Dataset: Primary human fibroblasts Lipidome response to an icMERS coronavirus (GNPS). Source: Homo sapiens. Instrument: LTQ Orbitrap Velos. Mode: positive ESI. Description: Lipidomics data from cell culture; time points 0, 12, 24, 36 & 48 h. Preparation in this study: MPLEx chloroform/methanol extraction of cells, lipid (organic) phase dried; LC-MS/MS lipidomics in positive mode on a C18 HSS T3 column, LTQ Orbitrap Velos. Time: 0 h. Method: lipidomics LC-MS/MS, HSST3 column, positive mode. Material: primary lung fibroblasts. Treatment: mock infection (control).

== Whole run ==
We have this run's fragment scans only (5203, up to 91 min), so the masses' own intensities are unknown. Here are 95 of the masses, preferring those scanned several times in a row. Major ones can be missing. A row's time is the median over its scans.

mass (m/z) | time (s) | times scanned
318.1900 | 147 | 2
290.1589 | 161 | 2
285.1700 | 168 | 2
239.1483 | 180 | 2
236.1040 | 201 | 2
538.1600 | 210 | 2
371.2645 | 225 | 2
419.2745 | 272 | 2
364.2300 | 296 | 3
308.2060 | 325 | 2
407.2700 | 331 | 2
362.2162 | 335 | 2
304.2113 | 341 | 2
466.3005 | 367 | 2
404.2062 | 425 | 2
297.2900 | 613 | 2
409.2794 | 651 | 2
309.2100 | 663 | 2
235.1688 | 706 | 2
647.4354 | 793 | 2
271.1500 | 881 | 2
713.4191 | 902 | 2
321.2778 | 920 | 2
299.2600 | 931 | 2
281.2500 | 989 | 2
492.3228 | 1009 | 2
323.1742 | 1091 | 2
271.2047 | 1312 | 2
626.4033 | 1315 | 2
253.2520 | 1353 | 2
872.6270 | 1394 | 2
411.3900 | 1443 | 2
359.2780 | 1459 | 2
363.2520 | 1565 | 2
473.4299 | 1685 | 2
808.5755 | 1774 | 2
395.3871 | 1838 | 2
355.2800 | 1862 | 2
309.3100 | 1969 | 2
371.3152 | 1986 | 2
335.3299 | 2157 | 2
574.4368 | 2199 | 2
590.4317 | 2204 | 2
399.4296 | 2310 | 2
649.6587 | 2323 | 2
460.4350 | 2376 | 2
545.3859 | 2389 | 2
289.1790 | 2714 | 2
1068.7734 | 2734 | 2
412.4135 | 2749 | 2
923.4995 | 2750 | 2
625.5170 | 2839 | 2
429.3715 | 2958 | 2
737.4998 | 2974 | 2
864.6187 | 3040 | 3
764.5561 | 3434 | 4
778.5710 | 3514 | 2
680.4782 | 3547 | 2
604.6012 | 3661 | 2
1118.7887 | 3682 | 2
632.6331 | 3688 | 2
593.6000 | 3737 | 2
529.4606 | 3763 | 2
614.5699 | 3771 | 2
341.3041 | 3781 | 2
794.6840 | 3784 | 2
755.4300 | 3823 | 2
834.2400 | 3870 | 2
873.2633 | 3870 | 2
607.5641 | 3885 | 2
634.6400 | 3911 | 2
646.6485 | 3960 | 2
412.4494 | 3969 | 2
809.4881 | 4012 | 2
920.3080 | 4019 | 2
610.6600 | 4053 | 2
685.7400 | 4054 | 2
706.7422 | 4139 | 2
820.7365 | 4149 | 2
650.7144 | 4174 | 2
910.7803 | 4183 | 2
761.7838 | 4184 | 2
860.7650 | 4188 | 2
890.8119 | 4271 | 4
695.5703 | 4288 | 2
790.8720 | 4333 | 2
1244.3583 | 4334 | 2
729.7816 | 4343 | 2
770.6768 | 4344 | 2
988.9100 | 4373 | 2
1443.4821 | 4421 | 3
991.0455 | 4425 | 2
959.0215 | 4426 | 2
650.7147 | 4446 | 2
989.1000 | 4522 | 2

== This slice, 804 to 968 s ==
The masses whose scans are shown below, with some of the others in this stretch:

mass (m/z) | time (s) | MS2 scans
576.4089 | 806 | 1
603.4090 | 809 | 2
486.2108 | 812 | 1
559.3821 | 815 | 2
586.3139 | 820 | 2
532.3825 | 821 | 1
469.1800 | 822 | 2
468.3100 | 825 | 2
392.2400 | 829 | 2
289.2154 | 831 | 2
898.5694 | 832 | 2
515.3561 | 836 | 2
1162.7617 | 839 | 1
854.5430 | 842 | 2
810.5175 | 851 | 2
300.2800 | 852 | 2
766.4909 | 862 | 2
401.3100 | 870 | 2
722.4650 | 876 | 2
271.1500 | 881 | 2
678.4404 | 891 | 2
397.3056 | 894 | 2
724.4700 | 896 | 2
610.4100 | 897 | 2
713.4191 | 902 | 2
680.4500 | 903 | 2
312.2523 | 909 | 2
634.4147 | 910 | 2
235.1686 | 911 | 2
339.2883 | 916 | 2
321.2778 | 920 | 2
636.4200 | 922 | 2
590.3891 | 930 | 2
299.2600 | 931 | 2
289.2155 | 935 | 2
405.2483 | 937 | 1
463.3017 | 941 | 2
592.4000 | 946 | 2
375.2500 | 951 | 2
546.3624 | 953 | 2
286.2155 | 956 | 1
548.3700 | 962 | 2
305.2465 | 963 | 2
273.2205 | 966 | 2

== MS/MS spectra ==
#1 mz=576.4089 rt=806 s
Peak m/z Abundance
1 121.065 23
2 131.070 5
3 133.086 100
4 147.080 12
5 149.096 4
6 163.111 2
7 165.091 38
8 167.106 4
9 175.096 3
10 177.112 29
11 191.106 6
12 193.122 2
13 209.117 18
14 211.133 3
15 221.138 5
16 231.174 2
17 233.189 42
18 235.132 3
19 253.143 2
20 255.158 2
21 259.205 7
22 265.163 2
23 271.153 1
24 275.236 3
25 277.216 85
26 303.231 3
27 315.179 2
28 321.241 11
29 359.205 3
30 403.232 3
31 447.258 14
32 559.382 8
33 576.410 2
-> [M+NH4]+ of C30H54O9; a weak lead is Anapoe-X-114, CC(C)(C)CC(C)(C)c1ccc(OCCOCCOCCOCCOCCOCCOCCOCCO)cc1 or something close to it. Likely class: Benzene and substituted derivatives.
Peak assignments:
  m/z 576.410 C30H58NO9+ precursor
  m/z 559.382 C30H55O9+ (loss of NH3)
  m/z 447.258 C22H39O9+
  m/z 277.216 C18H29O2+
  m/z 259.205 C18H27O+
  m/z 233.189 C16H25O+
  m/z 221.138 C10H21O5+
  m/z 209.117 C12H17O3+
  m/z 191.106 C12H15O2+
  m/z 177.112 C8H17O4+
  m/z 165.091 C10H13O2+
  m/z 149.096 C10H13O+
  m/z 147.080 C10H11O+
  m/z 133.086 C6H13O3+
  m/z 131.070 C6H11O3+
  m/z 121.065 C8H9O+
Structure candidates for C30H54O9 [M+NH4]+, most likely first:
  Anapoe-X-114, CC(C)(C)CC(C)(C)c1ccc(OCCOCCOCCOCCOCCOCCOCCOCCO)cc1, p=36%
  not listed, p=64%

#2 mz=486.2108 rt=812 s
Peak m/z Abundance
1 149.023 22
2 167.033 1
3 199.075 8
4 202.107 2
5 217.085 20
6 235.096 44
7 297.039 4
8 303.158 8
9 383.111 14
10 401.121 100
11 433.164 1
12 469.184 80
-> C26H32NO8+; most likely C26H28O8 as [M+NH4]+. No structure assigned.
Peak assignments:
  m/z 469.184 C26H29O8+ (loss of NH3)
  m/z 401.121 C21H21O8+ (loss of C5H11N)
  m/z 383.111 C21H19O7+
  m/z 303.158 C18H23O4+
  m/z 235.096 C13H15O4+
  m/z 217.085 C13H13O3+
  m/z 199.075 C13H11O2+
  m/z 149.023 C8H5O3+
Structure candidates for C26H28O8 [M+NH4]+, most likely first:
  CC1(C)COC(=O)c2cccc(c2)C(=O)OCC(C)(C)COC(=O)c2cccc(c2)C(=O)OC1, p=17%
  CC1(C)COC(=O)c2ccc(cc2)C(=O)OCC(C)(C)COC(=O)c2ccc(cc2)C(=O)OC1, p=16%
  O=C1OCCCCCOC(=O)c2ccc(cc2)C(=O)OCCCCCOC(=O)c2ccc1cc2, p=15%
  CC1(C)COC(=O)c2ccccc2C(=O)OCC(C)(C)COC(=O)c2ccccc2C(=O)OC1, p=4%
  not listed, p=48%

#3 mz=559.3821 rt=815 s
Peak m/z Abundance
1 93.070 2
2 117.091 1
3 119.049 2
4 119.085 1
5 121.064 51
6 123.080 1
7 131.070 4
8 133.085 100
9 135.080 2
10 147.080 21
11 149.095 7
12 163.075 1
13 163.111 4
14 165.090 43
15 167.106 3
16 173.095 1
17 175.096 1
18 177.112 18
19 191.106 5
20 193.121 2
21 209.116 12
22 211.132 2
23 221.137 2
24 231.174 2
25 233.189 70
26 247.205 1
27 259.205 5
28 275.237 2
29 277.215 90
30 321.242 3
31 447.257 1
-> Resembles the [M+H]+ spectrum of Nonoxynol-9 (CCCCCCCCCc1ccc(OCCOCCOCCOCCOCCOCCOCCOCCOCCO)cc1, m/z 617.4259); the precursor differs by -C3H6O. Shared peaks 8, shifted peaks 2. Formula C30H54O9, [M+H]+. The scaffold is a hypothesis.
Peak assignments:
  m/z 277.215 C18H29O2+
  m/z 247.205 C17H27O+
  m/z 233.189 C16H25O+
  m/z 211.132 C12H19O3+
  m/z 209.116 C12H17O3+
  m/z 177.112 C8H17O4+
  m/z 165.090 C10H13O2+
  m/z 147.080 C10H11O+
  m/z 133.085 C6H13O3+
  m/z 121.064 C8H9O+

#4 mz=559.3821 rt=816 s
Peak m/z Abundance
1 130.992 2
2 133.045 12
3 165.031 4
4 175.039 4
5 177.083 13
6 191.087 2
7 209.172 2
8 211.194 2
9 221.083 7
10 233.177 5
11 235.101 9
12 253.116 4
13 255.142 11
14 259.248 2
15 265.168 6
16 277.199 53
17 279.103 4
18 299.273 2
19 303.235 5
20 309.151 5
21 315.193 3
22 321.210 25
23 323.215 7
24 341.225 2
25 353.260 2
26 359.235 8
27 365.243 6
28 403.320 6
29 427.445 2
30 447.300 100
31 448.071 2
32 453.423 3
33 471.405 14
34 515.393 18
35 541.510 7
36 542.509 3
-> The ion is C30H55O9+. A better scan would help confirm this.

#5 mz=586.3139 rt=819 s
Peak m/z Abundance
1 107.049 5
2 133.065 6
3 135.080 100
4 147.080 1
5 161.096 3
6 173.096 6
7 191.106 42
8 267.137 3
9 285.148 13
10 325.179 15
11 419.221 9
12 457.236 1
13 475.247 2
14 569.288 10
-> C36H44NO6+; most likely C36H40O6 as [M+NH4]+. No structure assigned. Likely class: Benzene and substituted derivatives.
Peak assignments:
  m/z 569.288 C36H41O6+ (loss of NH3)
  m/z 419.221 C27H31O4+
  m/z 325.179 C21H25O3+
  m/z 285.148 C18H21O3+
  m/z 191.106 C12H15O2+
  m/z 173.096 C12H13O+
  m/z 135.080 C9H11O+
  m/z 133.065 C9H9O+
  m/z 107.049 C7H7O+
Structure candidates for C36H40O6 [M+NH4]+, most likely first:
  CC(C)(c1ccc(O)cc1)c1ccc(OCC(O)COc2ccc(C(C)(C)c3ccc(OCC4CO4)cc3)cc2)cc1, p=22%
  CC1(C)c2ccc(cc2)OCC(O)COc2ccc(cc2)C(C)(C)c2ccc(cc2)OCC(O)COc2ccc1cc2, p=22%
  not listed, p=56%

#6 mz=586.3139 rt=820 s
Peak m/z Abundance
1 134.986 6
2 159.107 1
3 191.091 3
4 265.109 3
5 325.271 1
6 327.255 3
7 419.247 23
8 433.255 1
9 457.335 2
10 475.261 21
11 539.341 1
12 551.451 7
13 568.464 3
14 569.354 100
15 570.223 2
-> The ion is C36H44NO6+. A better scan would help confirm this. Some main peaks are unassigned, so the spectrum may be mixed.

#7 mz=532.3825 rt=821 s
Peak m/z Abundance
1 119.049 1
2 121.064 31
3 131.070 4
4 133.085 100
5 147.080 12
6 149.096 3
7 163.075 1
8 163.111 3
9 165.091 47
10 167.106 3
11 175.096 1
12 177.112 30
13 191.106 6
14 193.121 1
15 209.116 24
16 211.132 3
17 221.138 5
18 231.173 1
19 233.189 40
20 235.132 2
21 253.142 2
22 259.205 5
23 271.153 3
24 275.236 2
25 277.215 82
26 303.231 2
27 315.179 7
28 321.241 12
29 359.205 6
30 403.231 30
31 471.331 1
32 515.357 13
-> [M+NH4]+ of C28H50O8; a weak lead is CC(C)(C)CC(C)(C)c1ccc(OCCOCCOCCOCCOCCOCCOCCO)cc1 or something close to it. Likely class: Benzene and substituted derivatives.
Peak assignments:
  m/z 515.357 C28H51O8+ (loss of NH3)
  m/z 403.231 C20H35O8+
  m/z 359.205 C18H31O7+
  m/z 315.179 C16H27O6+
  m/z 277.215 C18H29O2+
  m/z 259.205 C18H27O+
  m/z 233.189 C16H25O+
  m/z 209.116 C12H17O3+
  m/z 191.106 C12H15O2+
  m/z 165.091 C10H13O2+
  m/z 147.080 C10H11O+
  m/z 121.064 C8H9O+
Structure candidates for C28H50O8 [M+NH4]+, most likely first:
  CC(C)(C)CC(C)(C)c1ccc(OCCOCCOCCOCCOCCOCCOCCO)cc1, p=43%
  not listed, p=57%

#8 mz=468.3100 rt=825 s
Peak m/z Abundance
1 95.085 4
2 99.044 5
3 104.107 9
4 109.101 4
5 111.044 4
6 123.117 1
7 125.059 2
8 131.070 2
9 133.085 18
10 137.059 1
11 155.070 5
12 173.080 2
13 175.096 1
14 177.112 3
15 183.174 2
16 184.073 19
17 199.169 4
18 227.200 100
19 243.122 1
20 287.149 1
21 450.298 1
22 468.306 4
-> C29H42NO4+ fits the precursor's mass; [M+H]+ of C29H41NO4. Structure not assigned.
Peak assignments:
  m/z 468.306 C29H42NO4+ precursor
  m/z 227.200 C14H27O2+
  m/z 199.169 C12H23O2+
  m/z 155.070 C8H11O3+
  m/z 111.044 C6H7O2+
  m/z 104.107 C5H14NO+
  m/z 99.044 C5H7O2+

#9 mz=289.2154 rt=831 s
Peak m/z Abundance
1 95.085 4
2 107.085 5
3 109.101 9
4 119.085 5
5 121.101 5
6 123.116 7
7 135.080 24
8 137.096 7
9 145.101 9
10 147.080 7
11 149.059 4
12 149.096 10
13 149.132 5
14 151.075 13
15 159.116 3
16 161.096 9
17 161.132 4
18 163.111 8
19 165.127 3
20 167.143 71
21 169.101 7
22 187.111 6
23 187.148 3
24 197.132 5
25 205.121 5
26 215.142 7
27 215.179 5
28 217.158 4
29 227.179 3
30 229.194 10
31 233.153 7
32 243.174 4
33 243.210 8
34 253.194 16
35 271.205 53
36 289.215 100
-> The ion is C19H29O2+.
Peak assignments:
  m/z 289.215 C19H29O2+ precursor
  m/z 271.205 C19H27O+ (loss of H2O)
  m/z 253.194 C19H25+ (loss of 2 H2O)
  m/z 243.210 C18H27+ (loss of CH2O2)
  m/z 243.174 C17H23O+ (loss of C2H6O)
  m/z 233.153 C15H21O2+ (loss of C4H8)
  m/z 229.194 C17H25+ (loss of C2H4O2)
  m/z 227.179 C17H23+ (loss of C2H6O2)
  m/z 217.158 C15H21O+ (loss of C4H8O)
  m/z 215.179 C16H23+ (loss of C3H6O2)
  m/z 215.142 C15H19O+ (loss of C4H10O)
  m/z 205.121 C13H17O2+ (loss of C6H12)
  m/z 187.148 C14H19+
  m/z 187.111 C13H15O+
  m/z 167.143 C11H19O+
  m/z 165.127 C11H17O+
  m/z 163.111 C11H15O+
  m/z 161.132 C12H17+
  m/z 161.096 C11H13O+
  m/z 159.116 C12H15+
  m/z 151.075 C9H11O2+
  m/z 149.132 C11H17+
  m/z 149.096 C10H13O+
  m/z 149.059 C9H9O2+
  m/z 147.080 C10H11O+
  m/z 145.101 C11H13+
  m/z 137.096 C9H13O+
  m/z 135.080 C9H11O+
  m/z 123.116 C9H15+
  m/z 121.101 C9H13+
  m/z 119.085 C9H11+
  m/z 109.101 C8H13+
  m/z 107.085 C8H11+
  m/z 95.085 C7H11+

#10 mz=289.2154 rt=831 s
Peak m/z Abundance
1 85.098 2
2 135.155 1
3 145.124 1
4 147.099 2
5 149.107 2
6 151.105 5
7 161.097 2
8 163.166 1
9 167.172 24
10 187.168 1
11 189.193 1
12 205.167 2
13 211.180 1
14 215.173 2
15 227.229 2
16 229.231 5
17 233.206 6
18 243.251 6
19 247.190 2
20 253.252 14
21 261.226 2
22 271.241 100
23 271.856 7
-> The ion is C19H29O2+. A better scan would help confirm this. Some main peaks are unassigned, so the spectrum may be mixed.

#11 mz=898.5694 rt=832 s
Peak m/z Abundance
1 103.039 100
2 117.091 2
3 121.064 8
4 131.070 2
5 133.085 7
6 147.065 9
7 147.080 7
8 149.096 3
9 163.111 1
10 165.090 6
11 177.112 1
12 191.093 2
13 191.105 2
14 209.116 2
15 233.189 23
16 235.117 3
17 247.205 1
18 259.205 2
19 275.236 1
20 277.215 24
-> C44H84NO17+; most likely C44H80O17 as [M+NH4]+. No structure assigned.
Peak assignments:
  m/z 277.215 C18H29O2+
  m/z 233.189 C16H25O+
  m/z 165.090 C10H13O2+
  m/z 147.080 C10H11O+
  m/z 147.065 C6H11O4+
  m/z 133.085 C6H13O3+
  m/z 121.064 C8H9O+
  m/z 103.039 C4H7O3+
Structure candidates for C44H80O17 [M+NH4]+, most likely first:
  CCCCCCCCc1ccc(OCCOCCOCCOCCOCCOCCOCCOCCOCCOCCOCCOCCOCCOCCOCC(=O)O)cc1, p=23%
  CC(C)(C)CC(C)(C)c1ccc(OCCOCCOCCOCCOCCOCCOCCOCCOCCOCCOCCOCCOCCOCCOCC(=O)O)cc1 (in silico), p=9%
  not listed, p=68%

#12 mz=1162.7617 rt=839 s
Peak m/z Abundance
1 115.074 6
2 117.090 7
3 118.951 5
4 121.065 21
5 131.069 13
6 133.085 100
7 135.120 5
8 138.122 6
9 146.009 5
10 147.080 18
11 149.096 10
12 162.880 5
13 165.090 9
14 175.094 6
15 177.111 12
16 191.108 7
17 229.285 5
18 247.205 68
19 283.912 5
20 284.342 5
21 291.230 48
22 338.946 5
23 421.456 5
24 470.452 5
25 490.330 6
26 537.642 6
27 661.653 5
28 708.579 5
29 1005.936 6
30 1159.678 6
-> Likely CCCCCCCCCc1ccc(OCCOCCOCCOCCOCCOCCOCCOCCOCCOCCOCCOCCOCCOCCOCCOCCOCCOCCOCCOCCOCCO)cc1 (C57H108O22, [M+NH4]+).
Peak assignments:
  m/z 490.330 C32H44NO3+
  m/z 291.230 C19H31O2+ from *CCOCCOc1ccc(CCCCCCCCC)cc1
  m/z 247.205 C17H27O+ from *CCOc1ccc(CCCCCCCCC)cc1
  m/z 177.111 C8H17O4+ from *CCOCCOCCOCCO
  m/z 165.090 C10H13O2+
  m/z 149.096 C10H13O+
  m/z 147.080 C10H11O+
  m/z 133.085 C6H13O3+ from *CCOCCOCCO
  m/z 131.069 C6H11O3+
  m/z 121.065 C8H9O+
  m/z 117.090 C6H13O2+
Structure candidates for C57H108O22 [M+NH4]+, most likely first:
  CCCCCCCCCc1ccc(OCCOCCOCCOCCOCCOCCOCCOCCOCCOCCOCCOCCOCCOCCOCCOCCOCCOCCOCCOCCOCCO)cc1, p=72%
  not listed, p=28%

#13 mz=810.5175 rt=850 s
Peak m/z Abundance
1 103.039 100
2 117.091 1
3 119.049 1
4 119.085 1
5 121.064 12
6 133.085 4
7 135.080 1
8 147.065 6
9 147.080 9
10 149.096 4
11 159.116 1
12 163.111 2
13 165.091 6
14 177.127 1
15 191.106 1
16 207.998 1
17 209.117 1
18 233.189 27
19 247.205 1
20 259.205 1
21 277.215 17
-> C40H76NO15+; most likely C40H72O15 as [M+NH4]+. No structure assigned. Likely class: Benzene and substituted derivatives.
Peak assignments:
  m/z 277.215 C18H29O2+
  m/z 233.189 C16H25O+
  m/z 165.091 C10H13O2+
  m/z 147.080 C10H11O+
  m/z 147.065 C6H11O4+
  m/z 133.085 C6H13O3+
  m/z 121.064 C8H9O+
  m/z 103.039 C4H7O3+
Structure candidates for C40H72O15 [M+NH4]+, most likely first:
  CCCCCCCCc1ccc(OCCOCCOCCOCCOCCOCCOCCOCCOCCOCCOCCOCCOCC(=O)O)cc1, p=25%
  CC(C)(C)CC(C)(C)c1ccc(OCCOCCOCCOCCOCCOCCOCCOCCOCCOCCOCCOCCOCC(=O)O)cc1 (in silico), p=13%
  not listed, p=62%

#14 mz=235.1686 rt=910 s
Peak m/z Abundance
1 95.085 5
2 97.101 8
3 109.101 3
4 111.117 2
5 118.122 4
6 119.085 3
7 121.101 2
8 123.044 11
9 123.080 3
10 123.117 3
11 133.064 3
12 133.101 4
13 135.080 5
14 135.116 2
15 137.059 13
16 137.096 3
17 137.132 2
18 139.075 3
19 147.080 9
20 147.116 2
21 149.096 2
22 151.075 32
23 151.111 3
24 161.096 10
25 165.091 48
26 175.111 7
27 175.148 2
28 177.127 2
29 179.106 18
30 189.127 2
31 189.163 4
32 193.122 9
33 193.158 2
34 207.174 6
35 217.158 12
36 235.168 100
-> C15H23O2+; most likely C15H22O2 as [M+H]+. No structure assigned. Likely class: Organooxygen compounds.
Peak assignments:
  m/z 235.168 C15H23O2+ precursor
  m/z 217.158 C15H21O+ (loss of H2O)
  m/z 207.174 C14H23O+ (loss of CO)
  m/z 193.158 C13H21O+ (loss of C2H2O)
  m/z 193.122 C12H17O2+ (loss of C3H6)
  m/z 189.163 C14H21+ (loss of CH2O2)
  m/z 189.127 C13H17O+ (loss of C2H6O)
  m/z 179.106 C11H15O2+ (loss of C4H8)
  m/z 175.111 C12H15O+ (loss of C3H8O)
  m/z 165.091 C10H13O2+ (loss of C5H10)
  m/z 161.096 C11H13O+ (loss of C4H10O)
  m/z 151.111 C10H15O+ (loss of C5H8O)
  m/z 151.075 C9H11O2+ (loss of C6H12)
  m/z 149.096 C10H13O+ (loss of C5H10O)
  m/z 147.116 C11H15+ (loss of C4H8O2)
  m/z 147.080 C10H11O+ (loss of C5H12O)
  m/z 139.075 C8H11O2+ (loss of C7H12)
  m/z 137.132 C10H17+ (loss of C5H6O2)
  m/z 137.096 C9H13O+ (loss of C6H10O)
  m/z 137.059 C8H9O2+ (loss of C7H14)
  m/z 135.080 C9H11O+
  m/z 133.101 C10H13+
  m/z 133.064 C9H9O+
  m/z 123.117 C9H15+
  m/z 123.080 C8H11O+
  m/z 123.044 C7H7O2+
  m/z 121.101 C9H13+
  m/z 119.085 C9H11+
  m/z 109.101 C8H13+
  m/z 97.101 C7H13+
  m/z 95.085 C7H11+

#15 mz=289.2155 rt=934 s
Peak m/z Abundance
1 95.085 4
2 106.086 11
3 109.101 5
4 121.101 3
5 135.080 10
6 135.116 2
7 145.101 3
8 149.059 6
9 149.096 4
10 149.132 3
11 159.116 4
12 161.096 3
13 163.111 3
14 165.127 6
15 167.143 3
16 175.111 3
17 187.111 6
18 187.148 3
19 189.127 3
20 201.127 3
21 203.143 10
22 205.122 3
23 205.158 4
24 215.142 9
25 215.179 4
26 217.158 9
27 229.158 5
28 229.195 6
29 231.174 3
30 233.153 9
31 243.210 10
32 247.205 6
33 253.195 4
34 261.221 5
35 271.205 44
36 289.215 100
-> The ion is C19H29O2+.
Peak assignments:
  m/z 289.215 C19H29O2+ precursor
  m/z 271.205 C19H27O+ (loss of H2O)
  m/z 261.221 C18H29O+ (loss of CO)
  m/z 253.195 C19H25+ (loss of 2 H2O)
  m/z 247.205 C17H27O+ (loss of C2H2O)
  m/z 243.210 C18H27+ (loss of CH2O2)
  m/z 233.153 C15H21O2+ (loss of C4H8)
  m/z 231.174 C16H23O+ (loss of C3H6O)
  m/z 229.195 C17H25+ (loss of C2H4O2)
  m/z 229.158 C16H21O+ (loss of C3H8O)
  m/z 217.158 C15H21O+ (loss of C4H8O)
  m/z 215.179 C16H23+ (loss of C3H6O2)
  m/z 215.142 C15H19O+ (loss of C4H10O)
  m/z 205.158 C14H21O+ (loss of C5H8O)
  m/z 205.122 C13H17O2+ (loss of C6H12)
  m/z 203.143 C14H19O+ (loss of C5H10O)
  m/z 201.127 C14H17O+ (loss of C5H12O)
  m/z 189.127 C13H17O+
  m/z 187.148 C14H19+
  m/z 187.111 C13H15O+
  m/z 175.111 C12H15O+
  m/z 167.143 C11H19O+
  m/z 165.127 C11H17O+
  m/z 163.111 C11H15O+
  m/z 161.096 C11H13O+
  m/z 159.116 C12H15+
  m/z 149.132 C11H17+
  m/z 149.096 C10H13O+
  m/z 149.059 C9H9O2+
  m/z 145.101 C11H13+
  m/z 135.116 C10H15+
  m/z 135.080 C9H11O+
  m/z 121.101 C9H13+
  m/z 109.101 C8H13+
  m/z 95.085 C7H11+

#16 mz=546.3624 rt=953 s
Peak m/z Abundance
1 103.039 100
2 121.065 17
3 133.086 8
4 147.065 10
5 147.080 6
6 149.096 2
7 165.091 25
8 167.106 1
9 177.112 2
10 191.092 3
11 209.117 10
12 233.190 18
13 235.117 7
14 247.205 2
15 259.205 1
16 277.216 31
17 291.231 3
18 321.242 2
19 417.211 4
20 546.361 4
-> C28H52NO9+; most likely C28H48O9 as [M+NH4]+. No structure assigned. Likely class: Benzene and substituted derivatives.
Peak assignments:
  m/z 546.361 C28H52NO9+ precursor
  m/z 277.216 C18H29O2+
  m/z 235.117 C10H19O6+
  m/z 233.190 C16H25O+
  m/z 209.117 C12H17O3+
  m/z 165.091 C10H13O2+
  m/z 147.080 C10H11O+
  m/z 147.065 C6H11O4+
  m/z 133.086 C6H13O3+
  m/z 121.065 C8H9O+
  m/z 103.039 C4H7O3+
Structure candidates for C28H48O9 [M+NH4]+, most likely first:
  CC(C)(C)CC(C)(C)c1ccc(OCCOCCOCCOCCOCCOCCOCC(=O)O)cc1 (in silico), p=21%
  not listed, p=79%

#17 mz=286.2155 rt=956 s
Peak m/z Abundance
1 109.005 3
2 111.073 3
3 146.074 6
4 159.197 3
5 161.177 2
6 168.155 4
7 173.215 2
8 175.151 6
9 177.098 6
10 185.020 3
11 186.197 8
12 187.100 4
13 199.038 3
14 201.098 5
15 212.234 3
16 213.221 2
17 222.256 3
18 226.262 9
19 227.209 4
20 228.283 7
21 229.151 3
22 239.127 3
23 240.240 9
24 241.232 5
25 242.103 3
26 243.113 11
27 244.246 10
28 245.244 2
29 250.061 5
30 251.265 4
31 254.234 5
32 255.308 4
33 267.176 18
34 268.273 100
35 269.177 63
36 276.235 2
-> Ion formula probably C19H28NO+. Some main peaks are unassigned, so the spectrum may be mixed.

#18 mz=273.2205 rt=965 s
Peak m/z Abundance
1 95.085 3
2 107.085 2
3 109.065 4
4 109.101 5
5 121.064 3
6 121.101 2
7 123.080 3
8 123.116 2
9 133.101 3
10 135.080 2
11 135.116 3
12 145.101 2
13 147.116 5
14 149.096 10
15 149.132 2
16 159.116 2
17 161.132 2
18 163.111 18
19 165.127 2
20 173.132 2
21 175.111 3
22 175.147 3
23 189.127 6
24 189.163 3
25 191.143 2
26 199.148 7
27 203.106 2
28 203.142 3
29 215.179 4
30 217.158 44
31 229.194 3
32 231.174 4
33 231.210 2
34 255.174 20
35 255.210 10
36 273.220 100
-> The ion is C19H29O+.
Peak assignments:
  m/z 273.220 C19H29O+ precursor
  m/z 255.210 C19H27+ (loss of H2O)
  m/z 231.210 C17H27+ (loss of C2H2O)
  m/z 231.174 C16H23O+ (loss of C3H6)
  m/z 229.194 C17H25+ (loss of C2H4O)
  m/z 217.158 C15H21O+ (loss of C4H8)
  m/z 215.179 C16H23+ (loss of C3H6O)
  m/z 203.142 C14H19O+ (loss of C5H10)
  m/z 199.148 C15H19+ (loss of C4H10O)
  m/z 191.143 C13H19O+ (loss of C6H10)
  m/z 189.163 C14H21+ (loss of C5H8O)
  m/z 189.127 C13H17O+ (loss of C6H12)
  m/z 175.147 C13H19+ (loss of C6H10O)
  m/z 175.111 C12H15O+ (loss of C7H14)
  m/z 173.132 C13H17+
  m/z 165.127 C11H17O+
  m/z 163.111 C11H15O+
  m/z 161.132 C12H17+
  m/z 159.116 C12H15+
  m/z 149.132 C11H17+
  m/z 149.096 C10H13O+
  m/z 147.116 C11H15+
  m/z 135.116 C10H15+
  m/z 135.080 C9H11O+
  m/z 133.101 C10H13+
  m/z 123.116 C9H15+
  m/z 123.080 C8H11O+
  m/z 121.101 C9H13+
  m/z 121.064 C8H9O+
  m/z 109.101 C8H13+
  m/z 109.065 C7H9O+
  m/z 107.085 C8H11+
  m/z 95.085 C7H11+

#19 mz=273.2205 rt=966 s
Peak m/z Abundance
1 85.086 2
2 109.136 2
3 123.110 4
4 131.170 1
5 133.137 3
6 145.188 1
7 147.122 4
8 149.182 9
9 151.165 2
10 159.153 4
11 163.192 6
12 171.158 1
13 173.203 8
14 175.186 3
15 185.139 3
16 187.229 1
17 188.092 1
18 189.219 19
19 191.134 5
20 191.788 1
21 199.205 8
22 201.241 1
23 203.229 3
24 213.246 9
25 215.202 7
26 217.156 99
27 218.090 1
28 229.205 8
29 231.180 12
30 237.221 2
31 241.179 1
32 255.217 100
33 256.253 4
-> The ion is C19H29O+. A better scan would help confirm this. Some main peaks are unassigned, so the spectrum may be mixed.

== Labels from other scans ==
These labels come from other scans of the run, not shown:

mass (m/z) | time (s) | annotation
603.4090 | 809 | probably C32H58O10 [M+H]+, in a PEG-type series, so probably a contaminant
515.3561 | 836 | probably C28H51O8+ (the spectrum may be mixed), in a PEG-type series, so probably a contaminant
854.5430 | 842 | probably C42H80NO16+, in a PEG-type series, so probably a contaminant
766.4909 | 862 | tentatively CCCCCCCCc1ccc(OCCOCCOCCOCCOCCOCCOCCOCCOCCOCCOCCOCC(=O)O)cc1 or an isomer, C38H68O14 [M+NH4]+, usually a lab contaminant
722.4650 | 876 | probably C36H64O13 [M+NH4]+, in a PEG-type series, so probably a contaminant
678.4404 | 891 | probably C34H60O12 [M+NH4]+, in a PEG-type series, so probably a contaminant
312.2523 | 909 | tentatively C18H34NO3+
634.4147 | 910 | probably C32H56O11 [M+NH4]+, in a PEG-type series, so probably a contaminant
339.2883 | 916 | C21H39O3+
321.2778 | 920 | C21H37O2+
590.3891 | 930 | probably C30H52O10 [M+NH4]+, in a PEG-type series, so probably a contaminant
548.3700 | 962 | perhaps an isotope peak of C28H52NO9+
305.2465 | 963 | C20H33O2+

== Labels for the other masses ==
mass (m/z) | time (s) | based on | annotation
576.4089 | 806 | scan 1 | tentatively Anapoe-X-114 or an isomer, C30H54O9 [M+NH4]+, usually a lab contaminant
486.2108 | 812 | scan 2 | probably C26H28O8 [M+NH4]+
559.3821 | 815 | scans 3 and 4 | probably C30H54O9 [M+H]+, in a PEG-type series, so probably a contaminant
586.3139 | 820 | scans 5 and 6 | probably C36H40O6 [M+NH4]+
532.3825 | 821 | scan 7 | tentatively CC(C)(C)CC(C)(C)c1ccc(OCCOCCOCCOCCOCCOCCOCCO)cc1 or an isomer, C28H50O8 [M+NH4]+, usually a lab contaminant
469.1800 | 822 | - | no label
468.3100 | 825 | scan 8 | probably C29H41NO4 [M+H]+
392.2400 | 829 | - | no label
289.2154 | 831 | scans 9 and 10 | C19H29O2+
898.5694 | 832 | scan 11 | probably C44H80O17 [M+NH4]+, in a PEG-type series, so probably a contaminant
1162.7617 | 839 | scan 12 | likely CCCCCCCCCc1ccc(OCCOCCOCCOCCOCCOCCOCCOCCOCCOCCOCCOCCOCCOCCOCCOCCOCCOCCOCCOCCOCCO)cc1, C57H108O22 [M+NH4]+, usually a lab contaminant
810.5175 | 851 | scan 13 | probably C40H72O15 [M+NH4]+, in a PEG-type series, so probably a contaminant
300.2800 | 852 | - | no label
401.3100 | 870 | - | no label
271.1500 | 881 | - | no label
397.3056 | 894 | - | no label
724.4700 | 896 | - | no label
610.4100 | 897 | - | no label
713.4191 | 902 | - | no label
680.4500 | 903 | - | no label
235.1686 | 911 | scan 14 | probably C15H22O2 [M+H]+
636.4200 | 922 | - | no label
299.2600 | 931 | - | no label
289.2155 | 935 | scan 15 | C19H29O2+
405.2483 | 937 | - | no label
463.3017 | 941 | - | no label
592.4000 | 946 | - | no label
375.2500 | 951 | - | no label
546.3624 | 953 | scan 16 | probably C28H48O9 [M+NH4]+, in a PEG-type series, so probably a contaminant
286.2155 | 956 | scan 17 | tentatively C19H28NO+ (the spectrum may be mixed)
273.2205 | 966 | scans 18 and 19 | C19H29O+